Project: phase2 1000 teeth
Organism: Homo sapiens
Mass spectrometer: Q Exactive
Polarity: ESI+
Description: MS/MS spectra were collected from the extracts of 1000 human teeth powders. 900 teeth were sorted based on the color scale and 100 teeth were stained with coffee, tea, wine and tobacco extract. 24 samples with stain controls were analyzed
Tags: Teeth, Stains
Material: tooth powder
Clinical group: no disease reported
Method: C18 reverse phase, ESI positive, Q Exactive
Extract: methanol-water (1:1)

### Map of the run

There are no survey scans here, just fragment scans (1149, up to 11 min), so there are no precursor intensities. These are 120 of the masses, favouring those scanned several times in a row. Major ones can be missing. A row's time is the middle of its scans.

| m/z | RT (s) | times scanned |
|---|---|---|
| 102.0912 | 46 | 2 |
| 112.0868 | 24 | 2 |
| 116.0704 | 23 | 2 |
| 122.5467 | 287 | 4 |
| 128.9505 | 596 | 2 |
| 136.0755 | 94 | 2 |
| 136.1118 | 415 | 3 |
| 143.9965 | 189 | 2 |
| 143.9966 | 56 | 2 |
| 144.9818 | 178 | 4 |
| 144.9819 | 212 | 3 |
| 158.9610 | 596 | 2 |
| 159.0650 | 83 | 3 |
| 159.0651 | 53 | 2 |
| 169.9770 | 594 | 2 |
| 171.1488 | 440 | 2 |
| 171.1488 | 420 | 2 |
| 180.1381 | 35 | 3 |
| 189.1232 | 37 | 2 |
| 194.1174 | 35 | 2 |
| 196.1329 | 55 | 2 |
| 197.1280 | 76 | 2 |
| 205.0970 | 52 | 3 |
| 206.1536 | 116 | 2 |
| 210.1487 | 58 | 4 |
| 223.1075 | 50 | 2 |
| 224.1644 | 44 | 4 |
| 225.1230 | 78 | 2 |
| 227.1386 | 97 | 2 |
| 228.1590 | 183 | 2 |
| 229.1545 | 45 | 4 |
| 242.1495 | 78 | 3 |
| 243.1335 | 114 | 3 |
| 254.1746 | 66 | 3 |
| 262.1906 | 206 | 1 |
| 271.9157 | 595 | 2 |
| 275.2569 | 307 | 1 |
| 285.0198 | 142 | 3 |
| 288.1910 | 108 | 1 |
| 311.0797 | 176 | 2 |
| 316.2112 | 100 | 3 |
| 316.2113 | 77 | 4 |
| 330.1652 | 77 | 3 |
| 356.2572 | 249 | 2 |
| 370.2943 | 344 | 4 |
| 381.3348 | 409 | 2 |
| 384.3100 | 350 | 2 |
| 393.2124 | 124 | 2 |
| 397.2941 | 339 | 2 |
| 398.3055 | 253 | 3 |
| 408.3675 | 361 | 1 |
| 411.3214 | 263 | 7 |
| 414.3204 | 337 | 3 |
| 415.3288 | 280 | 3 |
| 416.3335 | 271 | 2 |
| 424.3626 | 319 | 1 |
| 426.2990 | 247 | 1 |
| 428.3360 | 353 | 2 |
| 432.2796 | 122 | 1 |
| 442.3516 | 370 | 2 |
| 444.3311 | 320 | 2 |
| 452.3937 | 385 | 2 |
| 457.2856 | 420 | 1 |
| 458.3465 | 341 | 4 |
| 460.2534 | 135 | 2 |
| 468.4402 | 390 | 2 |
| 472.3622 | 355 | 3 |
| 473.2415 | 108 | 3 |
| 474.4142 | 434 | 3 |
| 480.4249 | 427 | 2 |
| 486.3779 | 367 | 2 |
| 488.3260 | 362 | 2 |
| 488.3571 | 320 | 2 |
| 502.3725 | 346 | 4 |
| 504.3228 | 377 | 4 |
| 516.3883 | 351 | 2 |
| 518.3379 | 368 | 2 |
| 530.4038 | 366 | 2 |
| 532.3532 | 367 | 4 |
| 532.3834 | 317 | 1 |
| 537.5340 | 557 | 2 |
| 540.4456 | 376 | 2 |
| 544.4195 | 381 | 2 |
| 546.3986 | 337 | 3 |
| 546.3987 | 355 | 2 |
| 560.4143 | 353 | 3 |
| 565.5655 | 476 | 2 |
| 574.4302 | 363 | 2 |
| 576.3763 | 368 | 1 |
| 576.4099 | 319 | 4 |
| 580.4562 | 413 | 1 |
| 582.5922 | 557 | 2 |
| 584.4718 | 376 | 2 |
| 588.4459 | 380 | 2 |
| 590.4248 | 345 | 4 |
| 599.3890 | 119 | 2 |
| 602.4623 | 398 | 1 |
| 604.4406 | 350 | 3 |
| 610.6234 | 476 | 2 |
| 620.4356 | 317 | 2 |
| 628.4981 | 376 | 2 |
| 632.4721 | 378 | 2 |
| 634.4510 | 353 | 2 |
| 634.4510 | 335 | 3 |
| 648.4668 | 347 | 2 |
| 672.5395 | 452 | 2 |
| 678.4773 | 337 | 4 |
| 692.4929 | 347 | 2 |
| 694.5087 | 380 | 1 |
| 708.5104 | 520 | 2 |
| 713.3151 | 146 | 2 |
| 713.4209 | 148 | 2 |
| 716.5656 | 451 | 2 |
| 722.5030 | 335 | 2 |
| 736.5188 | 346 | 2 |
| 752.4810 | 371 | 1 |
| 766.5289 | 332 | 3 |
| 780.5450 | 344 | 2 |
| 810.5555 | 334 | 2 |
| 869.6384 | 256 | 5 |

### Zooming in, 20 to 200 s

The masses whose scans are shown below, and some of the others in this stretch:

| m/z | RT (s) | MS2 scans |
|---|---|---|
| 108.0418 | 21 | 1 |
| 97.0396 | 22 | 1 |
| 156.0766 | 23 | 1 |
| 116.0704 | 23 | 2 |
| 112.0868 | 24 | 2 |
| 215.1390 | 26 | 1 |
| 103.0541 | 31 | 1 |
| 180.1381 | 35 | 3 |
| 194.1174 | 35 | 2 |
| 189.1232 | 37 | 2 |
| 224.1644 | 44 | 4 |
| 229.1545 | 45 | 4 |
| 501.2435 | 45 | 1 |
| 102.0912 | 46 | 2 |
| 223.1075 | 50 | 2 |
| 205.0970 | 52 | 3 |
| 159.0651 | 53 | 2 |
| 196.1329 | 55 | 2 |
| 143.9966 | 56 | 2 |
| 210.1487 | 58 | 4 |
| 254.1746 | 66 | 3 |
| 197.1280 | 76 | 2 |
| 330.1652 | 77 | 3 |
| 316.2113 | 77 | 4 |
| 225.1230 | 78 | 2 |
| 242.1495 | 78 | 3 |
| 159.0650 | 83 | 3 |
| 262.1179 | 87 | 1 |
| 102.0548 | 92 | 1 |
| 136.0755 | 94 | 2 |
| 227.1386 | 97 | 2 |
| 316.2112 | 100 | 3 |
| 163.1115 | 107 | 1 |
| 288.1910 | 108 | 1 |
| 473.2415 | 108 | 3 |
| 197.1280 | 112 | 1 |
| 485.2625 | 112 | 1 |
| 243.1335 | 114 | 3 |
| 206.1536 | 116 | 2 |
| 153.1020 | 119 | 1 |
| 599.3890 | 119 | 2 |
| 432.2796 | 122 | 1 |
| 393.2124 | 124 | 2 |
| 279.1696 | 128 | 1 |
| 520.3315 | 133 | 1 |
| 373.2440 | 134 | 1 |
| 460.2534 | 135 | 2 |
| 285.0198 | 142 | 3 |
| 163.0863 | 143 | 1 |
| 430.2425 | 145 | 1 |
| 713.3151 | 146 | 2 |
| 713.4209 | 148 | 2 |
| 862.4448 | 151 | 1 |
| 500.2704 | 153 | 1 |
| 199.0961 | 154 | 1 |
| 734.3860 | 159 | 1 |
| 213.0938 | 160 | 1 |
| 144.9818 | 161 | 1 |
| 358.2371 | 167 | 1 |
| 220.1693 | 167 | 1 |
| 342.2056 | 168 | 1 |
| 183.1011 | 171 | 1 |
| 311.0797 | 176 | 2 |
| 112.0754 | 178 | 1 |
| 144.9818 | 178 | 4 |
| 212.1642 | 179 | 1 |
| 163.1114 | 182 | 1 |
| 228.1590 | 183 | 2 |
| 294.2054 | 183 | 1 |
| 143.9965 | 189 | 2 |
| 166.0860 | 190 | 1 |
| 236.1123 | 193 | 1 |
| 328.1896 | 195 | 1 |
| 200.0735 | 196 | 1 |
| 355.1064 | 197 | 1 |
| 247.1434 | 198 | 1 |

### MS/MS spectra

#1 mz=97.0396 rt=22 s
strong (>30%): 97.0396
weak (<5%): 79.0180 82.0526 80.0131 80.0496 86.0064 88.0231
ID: C4H5N2O+; most likely C4H4N2O as [M+H]+. No structure assigned.

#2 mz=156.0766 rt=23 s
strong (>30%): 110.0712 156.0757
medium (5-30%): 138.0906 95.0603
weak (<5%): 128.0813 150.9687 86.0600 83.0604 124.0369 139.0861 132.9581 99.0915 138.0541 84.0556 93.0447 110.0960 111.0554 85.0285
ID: [M+H]+ of C6H9N3O2, probably histidine, NC(Cc1c[nH]cn1)C(=O)O. (p = 0.84). Class: Carboxylic acids and derivatives.
Peak formulas, by exact mass: 95.0603: C5H7N2+ (CH3NO2 lost); 110.0712: C5H8N3+ histidine immonium; 128.0813: C5H10N3O+ (CO lost); 156.0757: C6H10N3O2+ precursor
Chance of each structure for C6H9N3O2 [M+H]+: histidine, NC(Cc1c[nH]cn1)C(=O)O: 0.84; other: 0.16

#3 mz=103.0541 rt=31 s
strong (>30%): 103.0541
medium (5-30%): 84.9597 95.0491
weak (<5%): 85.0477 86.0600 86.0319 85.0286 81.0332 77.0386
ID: Ion formula C8H7+; adduct and structure open. Another ion of the same compound would help confirm this.

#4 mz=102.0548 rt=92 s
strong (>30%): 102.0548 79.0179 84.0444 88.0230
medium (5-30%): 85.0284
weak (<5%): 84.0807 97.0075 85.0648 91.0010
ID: C4H8NO2+; most likely C4H7NO2 as [M+H]+. No structure assigned.

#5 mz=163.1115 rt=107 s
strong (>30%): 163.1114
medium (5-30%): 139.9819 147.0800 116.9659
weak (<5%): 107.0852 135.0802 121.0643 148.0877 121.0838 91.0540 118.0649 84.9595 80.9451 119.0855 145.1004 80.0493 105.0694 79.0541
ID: Ion formula probably C11H15O+.

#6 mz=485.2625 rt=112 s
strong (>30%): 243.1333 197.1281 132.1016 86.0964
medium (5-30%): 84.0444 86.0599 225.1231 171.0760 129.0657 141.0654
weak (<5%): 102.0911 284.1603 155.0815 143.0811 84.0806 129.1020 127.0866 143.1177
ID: Ion formula probably C22H37N4O8+. (p = 0.90).
Peak formulas, by exact mass: 84.0444: C4H6NO+; 86.0599: C4H8NO+; 86.0964: C5H12N+; 102.0911: C5H12NO+; 129.0657: C5H9N2O2+; 132.1016: C6H14NO2+; 141.0654: C6H9N2O2+; 171.0760: C7H11N2O3+; 197.1281: C10H17N2O2+; 225.1231: C11H17N2O3+; 243.1333: C11H19N2O4+

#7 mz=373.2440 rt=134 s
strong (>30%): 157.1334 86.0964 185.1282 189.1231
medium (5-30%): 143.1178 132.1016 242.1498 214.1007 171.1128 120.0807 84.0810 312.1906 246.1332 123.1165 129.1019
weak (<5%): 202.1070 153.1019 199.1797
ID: C17H33N4O5+; most likely C17H32N4O5 as [M+H]+. No structure assigned. (p = 0.99). Class: Polypeptides.
Peak formulas, by exact mass: 84.0810: C5H10N+; 86.0964: C5H12N+; 120.0807: C8H10N+; 123.1165: C9H15+; 129.1019: C6H13N2O+; 132.1016: C6H14NO2+; 143.1178: C7H15N2O+; 153.1019: C8H13N2O+; 157.1334: C8H17N2O+; 171.1128: C8H15N2O2+; 185.1282: C9H17N2O2+; 189.1231: C8H17N2O3+; 202.1070: C9H16NO4+; 242.1498: C11H20N3O3+; 246.1332: C11H20NO5+; 312.1906: C15H26N3O4+ (C2H7NO lost)

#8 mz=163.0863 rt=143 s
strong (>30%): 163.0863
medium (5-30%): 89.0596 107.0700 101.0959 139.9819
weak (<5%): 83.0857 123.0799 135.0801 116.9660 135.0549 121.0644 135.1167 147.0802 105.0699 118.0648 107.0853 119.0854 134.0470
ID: Ion formula probably C9H11N2O+. A better scan would help confirm this.

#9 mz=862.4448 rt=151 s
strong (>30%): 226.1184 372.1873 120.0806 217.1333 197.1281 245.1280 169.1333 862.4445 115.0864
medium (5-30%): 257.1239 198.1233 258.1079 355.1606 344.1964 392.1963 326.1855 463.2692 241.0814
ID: C43H60N9O10+; most likely C43H59N9O10 as [M+H]+. No structure assigned. (p = 0.94).
Peak formulas, by exact mass: 115.0864: C5H11N2O+; 120.0806: C8H10N+; 169.1333: C9H17N2O+; 197.1281: C10H17N2O2+; 198.1233: C9H16N3O2+; 217.1333: C13H17N2O+; 226.1184: C10H16N3O3+; 241.0814: C10H13N2O5+; 245.1280: C14H17N2O2+; 258.1079: C10H16N3O5+; 326.1855: C19H24N3O2+; 344.1964: C19H26N3O3+; 862.4445: C43H60N9O10+ precursor
Chance of each structure for C43H59N9O10 [M+H]+: CC(C)C(N)C(=O)N1CCCC1C(=O)NC(Cc1ccccc1)C(=O)NC(Cc1ccccc1)C(=O)N1CCCC1C(=O)NC(CCC(N)=O)C(=O)NC(CCC(N)=O)C(=O)O (in silico): 0.21; other: 0.79

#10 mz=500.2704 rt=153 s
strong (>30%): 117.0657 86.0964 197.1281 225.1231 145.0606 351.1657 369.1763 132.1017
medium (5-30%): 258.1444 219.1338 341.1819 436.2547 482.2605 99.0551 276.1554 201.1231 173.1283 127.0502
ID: C22H38N5O8+; most likely C22H37N5O8 as [M+H]+. No structure assigned. (p = 0.99). Class: Polypeptides.
Peak formulas, by exact mass: 86.0964: C5H12N+; 99.0551: C4H7N2O+; 117.0657: C4H9N2O2+; 127.0502: C5H7N2O2+; 132.1017: C6H14NO2+; 145.0606: C5H9N2O3+; 173.1283: C8H17N2O2+; 197.1281: C10H17N2O2+; 201.1231: C9H17N2O3+; 219.1338: C9H19N2O4+; 225.1231: C11H17N2O3+; 258.1444: C11H20N3O4+; 276.1554: C11H22N3O5+; 341.1819: C15H25N4O5+; 351.1657: C16H23N4O5+; 369.1763: C16H25N4O6+; 436.2547: C21H34N5O5+ (CH2O2 + H2O lost); 482.2605: C22H36N5O7+ (H2O lost)

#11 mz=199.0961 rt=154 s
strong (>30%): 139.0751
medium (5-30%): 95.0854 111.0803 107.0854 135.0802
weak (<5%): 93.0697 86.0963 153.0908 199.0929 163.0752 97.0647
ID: C10H15O4+; most likely C10H14O4 as [M+H]+. No structure assigned. (p = 0.86).
Peak formulas, by exact mass: 95.0854: C7H11+; 107.0854: C8H11+ (C2H4O4 lost); 111.0803: C7H11O+ (C3H4O3 lost); 135.0802: C9H11O+ (CH2O2 + H2O lost); 139.0751: C8H11O2+ (C2H4O2 lost)

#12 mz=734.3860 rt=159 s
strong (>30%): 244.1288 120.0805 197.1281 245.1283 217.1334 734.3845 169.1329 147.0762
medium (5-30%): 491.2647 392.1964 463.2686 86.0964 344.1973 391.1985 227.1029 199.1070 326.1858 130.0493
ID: C38H52N7O8+; most likely C38H51N7O8 as [M+H]+. No structure assigned. (p = 0.94).
Peak formulas, by exact mass: 86.0964: C5H12N+; 120.0805: C8H10N+; 130.0493: C5H8NO3+; 147.0762: C5H11N2O3+; 169.1329: C9H17N2O+; 197.1281: C10H17N2O2+; 199.1070: C9H15N2O3+; 217.1334: C13H17N2O+; 244.1288: C10H18N3O4+; 245.1283: C14H17N2O2+; 326.1858: C19H24N3O2+; 344.1973: C19H26N3O3+; 392.1964: C23H26N3O3+; 734.3845: C38H52N7O8+ precursor
Chance of each structure for C38H51N7O8 [M+H]+: CC(C)C(N)C(=O)N1CCCC1C(=O)NC(Cc1ccccc1)C(=O)NC(Cc1ccccc1)C(=O)N1CCCC1C(=O)NC(CCC(N)=O)C(=O)O (in silico): 0.21; other: 0.79

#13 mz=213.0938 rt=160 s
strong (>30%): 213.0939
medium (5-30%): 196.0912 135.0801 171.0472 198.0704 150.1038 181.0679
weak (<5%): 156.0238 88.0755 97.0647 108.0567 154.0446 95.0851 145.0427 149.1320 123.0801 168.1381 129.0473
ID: C11H17O2S+; most likely C11H16O2S as [M+H]+. No structure assigned. (p = 0.98).
Peak formulas, by exact mass: 97.0647: C6H9O+; 135.0801: C9H11O+ (C2H6OS lost); 150.1038: C10H14O+•; 156.0238: C7H8O2S+•; 171.0472: C8H11O2S+ (C3H6 lost); 181.0679: C10H13OS+ (CH4O lost); 196.0912: C11H16OS+•; 198.0704: C10H14O2S+•; 213.0939: C11H17O2S+ precursor

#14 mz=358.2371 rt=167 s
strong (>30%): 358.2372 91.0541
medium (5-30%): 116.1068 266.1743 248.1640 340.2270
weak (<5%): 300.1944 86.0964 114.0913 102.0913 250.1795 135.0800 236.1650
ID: Ion formula C22H32NO3+; adduct and structure open. (p = 0.99). Class: Benzene and substituted derivatives.
Peak formulas, by exact mass: 86.0964: C5H12N+; 91.0541: C7H7+; 102.0913: C5H12NO+; 114.0913: C6H12NO+; 116.1068: C6H14NO+; 248.1640: C15H22NO2+; 250.1795: C15H24NO2+; 266.1743: C15H24NO3+ (C7H8 lost); 300.1944: C19H26NO2+ (C3H6O lost); 340.2270: C22H30NO2+ (H2O lost); 358.2372: C22H32NO3+ precursor

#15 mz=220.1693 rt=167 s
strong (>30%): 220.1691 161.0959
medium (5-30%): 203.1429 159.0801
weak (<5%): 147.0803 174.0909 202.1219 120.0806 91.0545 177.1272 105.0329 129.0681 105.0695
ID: Ion formula C14H22NO+; adduct and structure open. (p = 1.00).
Peak formulas, by exact mass: 161.0959: C11H13O+ (C3H9N lost); 203.1429: C14H19O+ (NH3 lost); 220.1691: C14H22NO+ precursor

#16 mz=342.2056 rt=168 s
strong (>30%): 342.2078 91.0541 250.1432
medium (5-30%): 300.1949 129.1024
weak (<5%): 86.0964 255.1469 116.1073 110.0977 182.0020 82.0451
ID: Ion formula C21H28NO3+; adduct and structure open. (p = 0.95).
Peak formulas, by exact mass: 91.0541: C7H7+; 250.1432: C14H20NO3+ (C7H8 lost); 300.1949: C19H26NO2+ (C2H2O lost); 342.2078: C21H28NO3+ precursor

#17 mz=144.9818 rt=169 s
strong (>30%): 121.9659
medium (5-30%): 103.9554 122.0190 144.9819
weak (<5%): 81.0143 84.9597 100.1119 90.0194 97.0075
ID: Likely inorganic or metal-containing ion. (p = 0.80)

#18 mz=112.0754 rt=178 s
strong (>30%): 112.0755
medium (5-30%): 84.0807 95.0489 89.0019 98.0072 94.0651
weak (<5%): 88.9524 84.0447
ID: C6H10NO+; most likely C6H9NO as [M+H]+. No structure assigned. (p = 0.89).
Peak formulas, by exact mass: 84.0447: C4H6NO+ (C2H4 lost); 84.0807: C5H10N+ (CO lost); 94.0651: C6H8N+ (H2O lost); 95.0489: C6H7O+ (NH3 lost); 112.0755: C6H10NO+ precursor
Chance of each structure for C6H9NO [M+H]+: 5-Imino-2-methyl-1-cyclopenten-1-ol, CC1=C(O)C(=N)CC1: 0.13; 3-methyl-3,4-dihydro-1H-pyridin-2-one, CC1CC=CNC1=O: 0.04; 3-amino-2-methylcyclopent-2-en-1-one, CC1=C(N)CCC1=O: 0.03; other: 0.80

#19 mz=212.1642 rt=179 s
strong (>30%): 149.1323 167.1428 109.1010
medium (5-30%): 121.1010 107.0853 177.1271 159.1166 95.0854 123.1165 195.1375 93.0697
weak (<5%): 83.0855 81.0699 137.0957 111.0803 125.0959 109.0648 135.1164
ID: Ion formula C12H22NO2+; adduct and structure open. (p = 1.00).
Peak formulas, by exact mass: 83.0855: C6H11+; 93.0697: C7H9+; 95.0854: C7H11+; 107.0853: C8H11+; 109.1010: C8H13+; 121.1010: C9H13+ (C3H9NO2 lost); 123.1165: C9H15+ (C3H7NO2 lost); 149.1323: C11H17+ (CH5NO2 lost); 159.1166: C12H15+ (2 H2O + NH3 lost); 167.1428: C11H19O+ (CH3NO lost); 177.1271: C12H17O+ (H2O + NH3 lost); 195.1375: C12H19O2+ (NH3 lost)

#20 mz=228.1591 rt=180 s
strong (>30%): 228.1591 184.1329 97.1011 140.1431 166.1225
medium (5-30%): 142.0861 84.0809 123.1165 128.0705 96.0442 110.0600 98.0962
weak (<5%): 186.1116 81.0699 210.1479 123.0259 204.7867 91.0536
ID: Ion formula C12H22NO3+; adduct and structure open. (p = 0.99).
Peak formulas, by exact mass: 84.0809: C5H10N+; 96.0442: C5H6NO+; 97.1011: C7H13+; 98.0962: C6H12N+; 110.0600: C6H8NO+; 123.1165: C9H15+; 128.0705: C6H10NO2+; 140.1431: C9H18N+ (C3H4O3 lost); 142.0861: C7H12NO2+ (C5H10O lost); 166.1225: C10H16NO+ (C2H6O2 lost); 184.1329: C10H18NO2+ (C2H4O lost); 228.1591: C12H22NO3+ precursor

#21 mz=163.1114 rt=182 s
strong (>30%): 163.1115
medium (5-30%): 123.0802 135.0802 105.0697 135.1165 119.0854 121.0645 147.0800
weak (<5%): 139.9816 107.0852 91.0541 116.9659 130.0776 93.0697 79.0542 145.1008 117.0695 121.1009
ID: Ion formula C11H15O+; adduct and structure open. (p = 1.00).
Peak formulas, by exact mass: 79.0542: C6H7+ (C5H8O lost); 91.0541: C7H7+ (C4H8O lost); 93.0697: C7H9+ (C4H6O lost); 105.0697: C8H9+ (C3H6O lost); 107.0852: C8H11+ (C3H4O lost); 117.0695: C9H9+ (C2H6O lost); 119.0854: C9H11+ (C2H4O lost); 121.0645: C8H9O+ (C3H6 lost); 121.1009: C9H13+ (C2H2O lost); 123.0802: C8H11O+ (C3H4 lost); 130.0776: C10H10+•; 135.0802: C9H11O+ (C2H4 lost); 135.1165: C10H15+ (CO lost); 145.1008: C11H13+ (H2O lost); 147.0800: C10H11O+ (CH4 lost); 163.1115: C11H15O+ precursor

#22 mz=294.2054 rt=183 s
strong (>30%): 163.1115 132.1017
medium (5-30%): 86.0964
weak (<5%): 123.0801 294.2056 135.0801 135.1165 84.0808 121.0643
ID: C17H28NO3+; most likely C17H27NO3 as [M+H]+. No structure assigned. (p = 0.93). Class: Carboxylic acids and derivatives.
Peak formulas, by exact mass: 86.0964: C5H12N+; 132.1017: C6H14NO2+; 163.1115: C11H15O+; 294.2056: C17H28NO3+ precursor

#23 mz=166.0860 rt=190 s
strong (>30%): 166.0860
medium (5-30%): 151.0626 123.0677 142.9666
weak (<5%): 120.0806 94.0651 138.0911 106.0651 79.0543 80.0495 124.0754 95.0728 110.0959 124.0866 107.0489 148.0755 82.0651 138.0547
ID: Ion formula C9H12NO2+; adduct and structure open. (p = 1.00).
Peak formulas, by exact mass: 79.0543: C6H7+ (C3H5NO2 lost); 80.0495: C5H6N+ (C4H6O2 lost); 82.0651: C5H8N+ (C4H4O2 lost); 94.0651: C6H8N+ (C3H4O2 lost); 106.0651: C7H8N+ (C2H4O2 lost); 107.0489: C7H7O+ (C2H5NO lost); 110.0959: C7H12N+ (C2O2 lost); 120.0806: C8H10N+ (CH2O2 lost); 123.0677: C7H9NO+•; 124.0754: C7H10NO+ (C2H2O lost); 138.0547: C7H8NO2+ (C2H4 lost); 138.0911: C8H12NO+ (CO lost); 148.0755: C9H10NO+ (H2O lost); 151.0626: C8H9NO2+•; 166.0860: C9H12NO2+ precursor

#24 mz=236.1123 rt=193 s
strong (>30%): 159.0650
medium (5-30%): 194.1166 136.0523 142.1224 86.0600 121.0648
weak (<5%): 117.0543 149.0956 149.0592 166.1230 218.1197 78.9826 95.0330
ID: [M+NH4]+ of C9H14O6, probably triacetin, CC(=O)OCC(COC(C)=O)OC(C)=O. (p = 0.83).
Peak formulas, by exact mass: 121.0648: C8H9O+; 136.0523: C8H8O2+•; 159.0650: C7H11O4+ (C2H7NO2 lost)
Chance of each structure for C9H14O6 [M+NH4]+: triacetin, CC(=O)OCC(COC(C)=O)OC(C)=O: 0.83; other: 0.17

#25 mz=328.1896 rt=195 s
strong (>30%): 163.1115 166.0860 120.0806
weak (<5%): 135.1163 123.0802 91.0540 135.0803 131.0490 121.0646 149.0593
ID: Ion formula C20H26NO3+; adduct and structure open. (p = 1.00).
Peak formulas, by exact mass: 120.0806: C8H10N+; 163.1115: C11H15O+; 166.0860: C9H12NO2+

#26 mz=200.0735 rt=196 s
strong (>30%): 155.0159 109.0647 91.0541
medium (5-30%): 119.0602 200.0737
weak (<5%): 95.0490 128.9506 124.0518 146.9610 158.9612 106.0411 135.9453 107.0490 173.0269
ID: Ion formula C9H14NO2S+; adduct and structure open. (p = 1.00).
Peak formulas, by exact mass: 91.0541: C7H7+; 95.0490: C6H7O+; 109.0647: C7H9O+ (C2H5NOS lost); 155.0159: C7H7O2S+ (C2H7N lost); 200.0737: C9H14NO2S+ precursor

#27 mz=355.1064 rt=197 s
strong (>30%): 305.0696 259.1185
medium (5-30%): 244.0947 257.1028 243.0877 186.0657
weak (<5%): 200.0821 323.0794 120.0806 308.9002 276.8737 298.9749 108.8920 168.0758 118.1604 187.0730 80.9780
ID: C14H19N4O5S+; most likely C14H18N4O5S as [M+H]+. No structure assigned. (p = 0.95).
Peak formulas, by exact mass: 120.0806: C8H10N+; 186.0657: C10H8N3O+; 200.0821: C11H10N3O+; 243.0877: C12H11N4O2+; 244.0947: C12H12N4O2+•; 257.1028: C13H13N4O2+; 259.1185: C13H15N4O2+ (CH4O3S lost); 305.0696: C13H13N4O3S+; 323.0794: C13H15N4O4S+ (CH4O lost)

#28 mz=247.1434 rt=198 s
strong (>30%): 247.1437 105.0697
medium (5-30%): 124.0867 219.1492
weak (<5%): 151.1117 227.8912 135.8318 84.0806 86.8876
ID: Ion formula C14H19N2O2+; adduct and structure open. (p = 0.99).
Peak formulas, by exact mass: 105.0697: C8H9+; 219.1492: C13H19N2O+ (CO lost); 247.1437: C14H19N2O2+ precursor

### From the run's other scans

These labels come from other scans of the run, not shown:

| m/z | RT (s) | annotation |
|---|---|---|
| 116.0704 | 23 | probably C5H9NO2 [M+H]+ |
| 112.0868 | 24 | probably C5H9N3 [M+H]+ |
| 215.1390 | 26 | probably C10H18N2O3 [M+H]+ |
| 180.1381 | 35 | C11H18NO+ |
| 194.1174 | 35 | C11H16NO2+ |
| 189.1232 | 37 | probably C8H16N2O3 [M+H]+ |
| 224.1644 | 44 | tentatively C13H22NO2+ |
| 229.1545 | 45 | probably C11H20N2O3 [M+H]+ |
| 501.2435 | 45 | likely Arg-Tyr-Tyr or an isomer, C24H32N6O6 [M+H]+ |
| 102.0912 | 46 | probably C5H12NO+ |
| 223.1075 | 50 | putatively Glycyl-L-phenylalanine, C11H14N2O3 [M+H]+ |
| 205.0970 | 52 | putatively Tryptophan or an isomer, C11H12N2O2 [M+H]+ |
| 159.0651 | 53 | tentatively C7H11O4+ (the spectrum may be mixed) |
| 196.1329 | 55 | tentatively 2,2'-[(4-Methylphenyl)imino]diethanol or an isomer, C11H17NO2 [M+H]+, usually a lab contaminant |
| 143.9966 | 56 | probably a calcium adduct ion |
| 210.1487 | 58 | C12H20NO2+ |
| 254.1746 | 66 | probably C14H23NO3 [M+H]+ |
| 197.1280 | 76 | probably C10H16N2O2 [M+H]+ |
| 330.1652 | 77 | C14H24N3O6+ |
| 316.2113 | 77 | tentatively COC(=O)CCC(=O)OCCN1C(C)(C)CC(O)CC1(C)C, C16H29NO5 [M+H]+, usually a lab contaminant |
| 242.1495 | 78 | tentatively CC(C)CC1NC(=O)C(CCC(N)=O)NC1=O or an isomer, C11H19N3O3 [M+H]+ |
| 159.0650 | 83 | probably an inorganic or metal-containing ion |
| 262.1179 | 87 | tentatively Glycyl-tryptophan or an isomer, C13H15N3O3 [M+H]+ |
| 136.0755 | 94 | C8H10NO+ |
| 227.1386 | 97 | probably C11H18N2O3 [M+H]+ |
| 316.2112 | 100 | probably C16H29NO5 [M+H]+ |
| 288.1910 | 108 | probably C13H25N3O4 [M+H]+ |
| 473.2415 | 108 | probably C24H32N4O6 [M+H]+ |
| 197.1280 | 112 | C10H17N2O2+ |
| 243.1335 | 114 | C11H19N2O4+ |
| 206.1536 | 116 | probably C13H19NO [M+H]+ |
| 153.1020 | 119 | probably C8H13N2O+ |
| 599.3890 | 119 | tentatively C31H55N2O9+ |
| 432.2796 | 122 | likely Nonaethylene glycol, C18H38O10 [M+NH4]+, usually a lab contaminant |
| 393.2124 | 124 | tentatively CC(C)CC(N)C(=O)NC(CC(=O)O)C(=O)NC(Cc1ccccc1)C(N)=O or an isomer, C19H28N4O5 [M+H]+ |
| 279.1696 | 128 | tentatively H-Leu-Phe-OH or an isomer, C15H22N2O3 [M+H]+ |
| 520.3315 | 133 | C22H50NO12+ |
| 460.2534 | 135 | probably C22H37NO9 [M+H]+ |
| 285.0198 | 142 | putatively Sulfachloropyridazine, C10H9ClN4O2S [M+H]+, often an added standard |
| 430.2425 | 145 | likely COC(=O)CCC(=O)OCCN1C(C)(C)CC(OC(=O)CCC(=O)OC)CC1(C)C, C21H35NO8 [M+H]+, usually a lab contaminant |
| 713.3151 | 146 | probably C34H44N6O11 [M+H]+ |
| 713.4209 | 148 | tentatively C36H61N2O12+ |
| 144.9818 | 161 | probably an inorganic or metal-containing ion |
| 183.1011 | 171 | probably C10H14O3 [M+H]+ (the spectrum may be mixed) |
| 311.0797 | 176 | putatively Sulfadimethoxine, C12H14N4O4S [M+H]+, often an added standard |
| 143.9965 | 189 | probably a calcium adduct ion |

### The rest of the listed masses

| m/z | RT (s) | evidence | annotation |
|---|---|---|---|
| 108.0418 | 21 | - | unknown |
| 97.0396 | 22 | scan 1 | probably C4H4N2O [M+H]+ |
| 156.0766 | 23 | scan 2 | likely histidine, C6H9N3O2 [M+H]+ |
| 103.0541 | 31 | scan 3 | probably C8H7+ |
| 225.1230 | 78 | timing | probably [M+H-NH3]+ of the molecule that gives 242.1495 (tentatively CC(C)CC1NC(=O)C(CCC(N)=O)NC1=O or an isomer) |
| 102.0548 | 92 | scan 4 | probably C4H7NO2 [M+H]+ |
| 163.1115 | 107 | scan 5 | tentatively C11H15O+ |
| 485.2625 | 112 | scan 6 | tentatively C22H37N4O8+ |
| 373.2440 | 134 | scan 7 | probably C17H32N4O5 [M+H]+ |
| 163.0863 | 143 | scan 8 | tentatively C9H11N2O+ |
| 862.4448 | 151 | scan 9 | probably C43H59N9O10 [M+H]+ |
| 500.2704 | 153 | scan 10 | probably C22H37N5O8 [M+H]+ |
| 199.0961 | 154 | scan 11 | probably C10H14O4 [M+H]+ |
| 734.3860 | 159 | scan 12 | probably C38H51N7O8 [M+H]+ |
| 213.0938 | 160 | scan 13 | probably C11H16O2S [M+H]+ |
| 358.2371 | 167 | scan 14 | C22H32NO3+ |
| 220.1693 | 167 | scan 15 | C14H22NO+ |
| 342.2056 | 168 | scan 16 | C21H28NO3+ |
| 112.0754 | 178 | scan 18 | probably C6H9NO [M+H]+ |
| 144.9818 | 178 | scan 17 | probably an inorganic or metal-containing ion |
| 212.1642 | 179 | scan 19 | C12H22NO2+ |
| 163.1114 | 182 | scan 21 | C11H15O+ |
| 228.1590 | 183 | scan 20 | C12H22NO3+ |
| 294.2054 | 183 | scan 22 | probably C17H27NO3 [M+H]+ |
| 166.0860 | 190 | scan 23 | C9H12NO2+ |
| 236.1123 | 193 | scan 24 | likely triacetin, C9H14O6 [M+NH4]+ |
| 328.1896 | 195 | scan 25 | C20H26NO3+ |
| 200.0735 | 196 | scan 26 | C9H14NO2S+ |
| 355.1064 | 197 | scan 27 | probably C14H18N4O5S [M+H]+ |
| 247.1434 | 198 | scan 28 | C14H19N2O2+ |

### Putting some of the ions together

- At 78 s, 2 masses probably come from one molecule, tentatively CC(C)CC1NC(=O)C(CCC(N)=O)NC1=O or an isomer (C11H19N3O3): 242.1495 [M+H]+ and 225.1230 [M+H-NH3]+.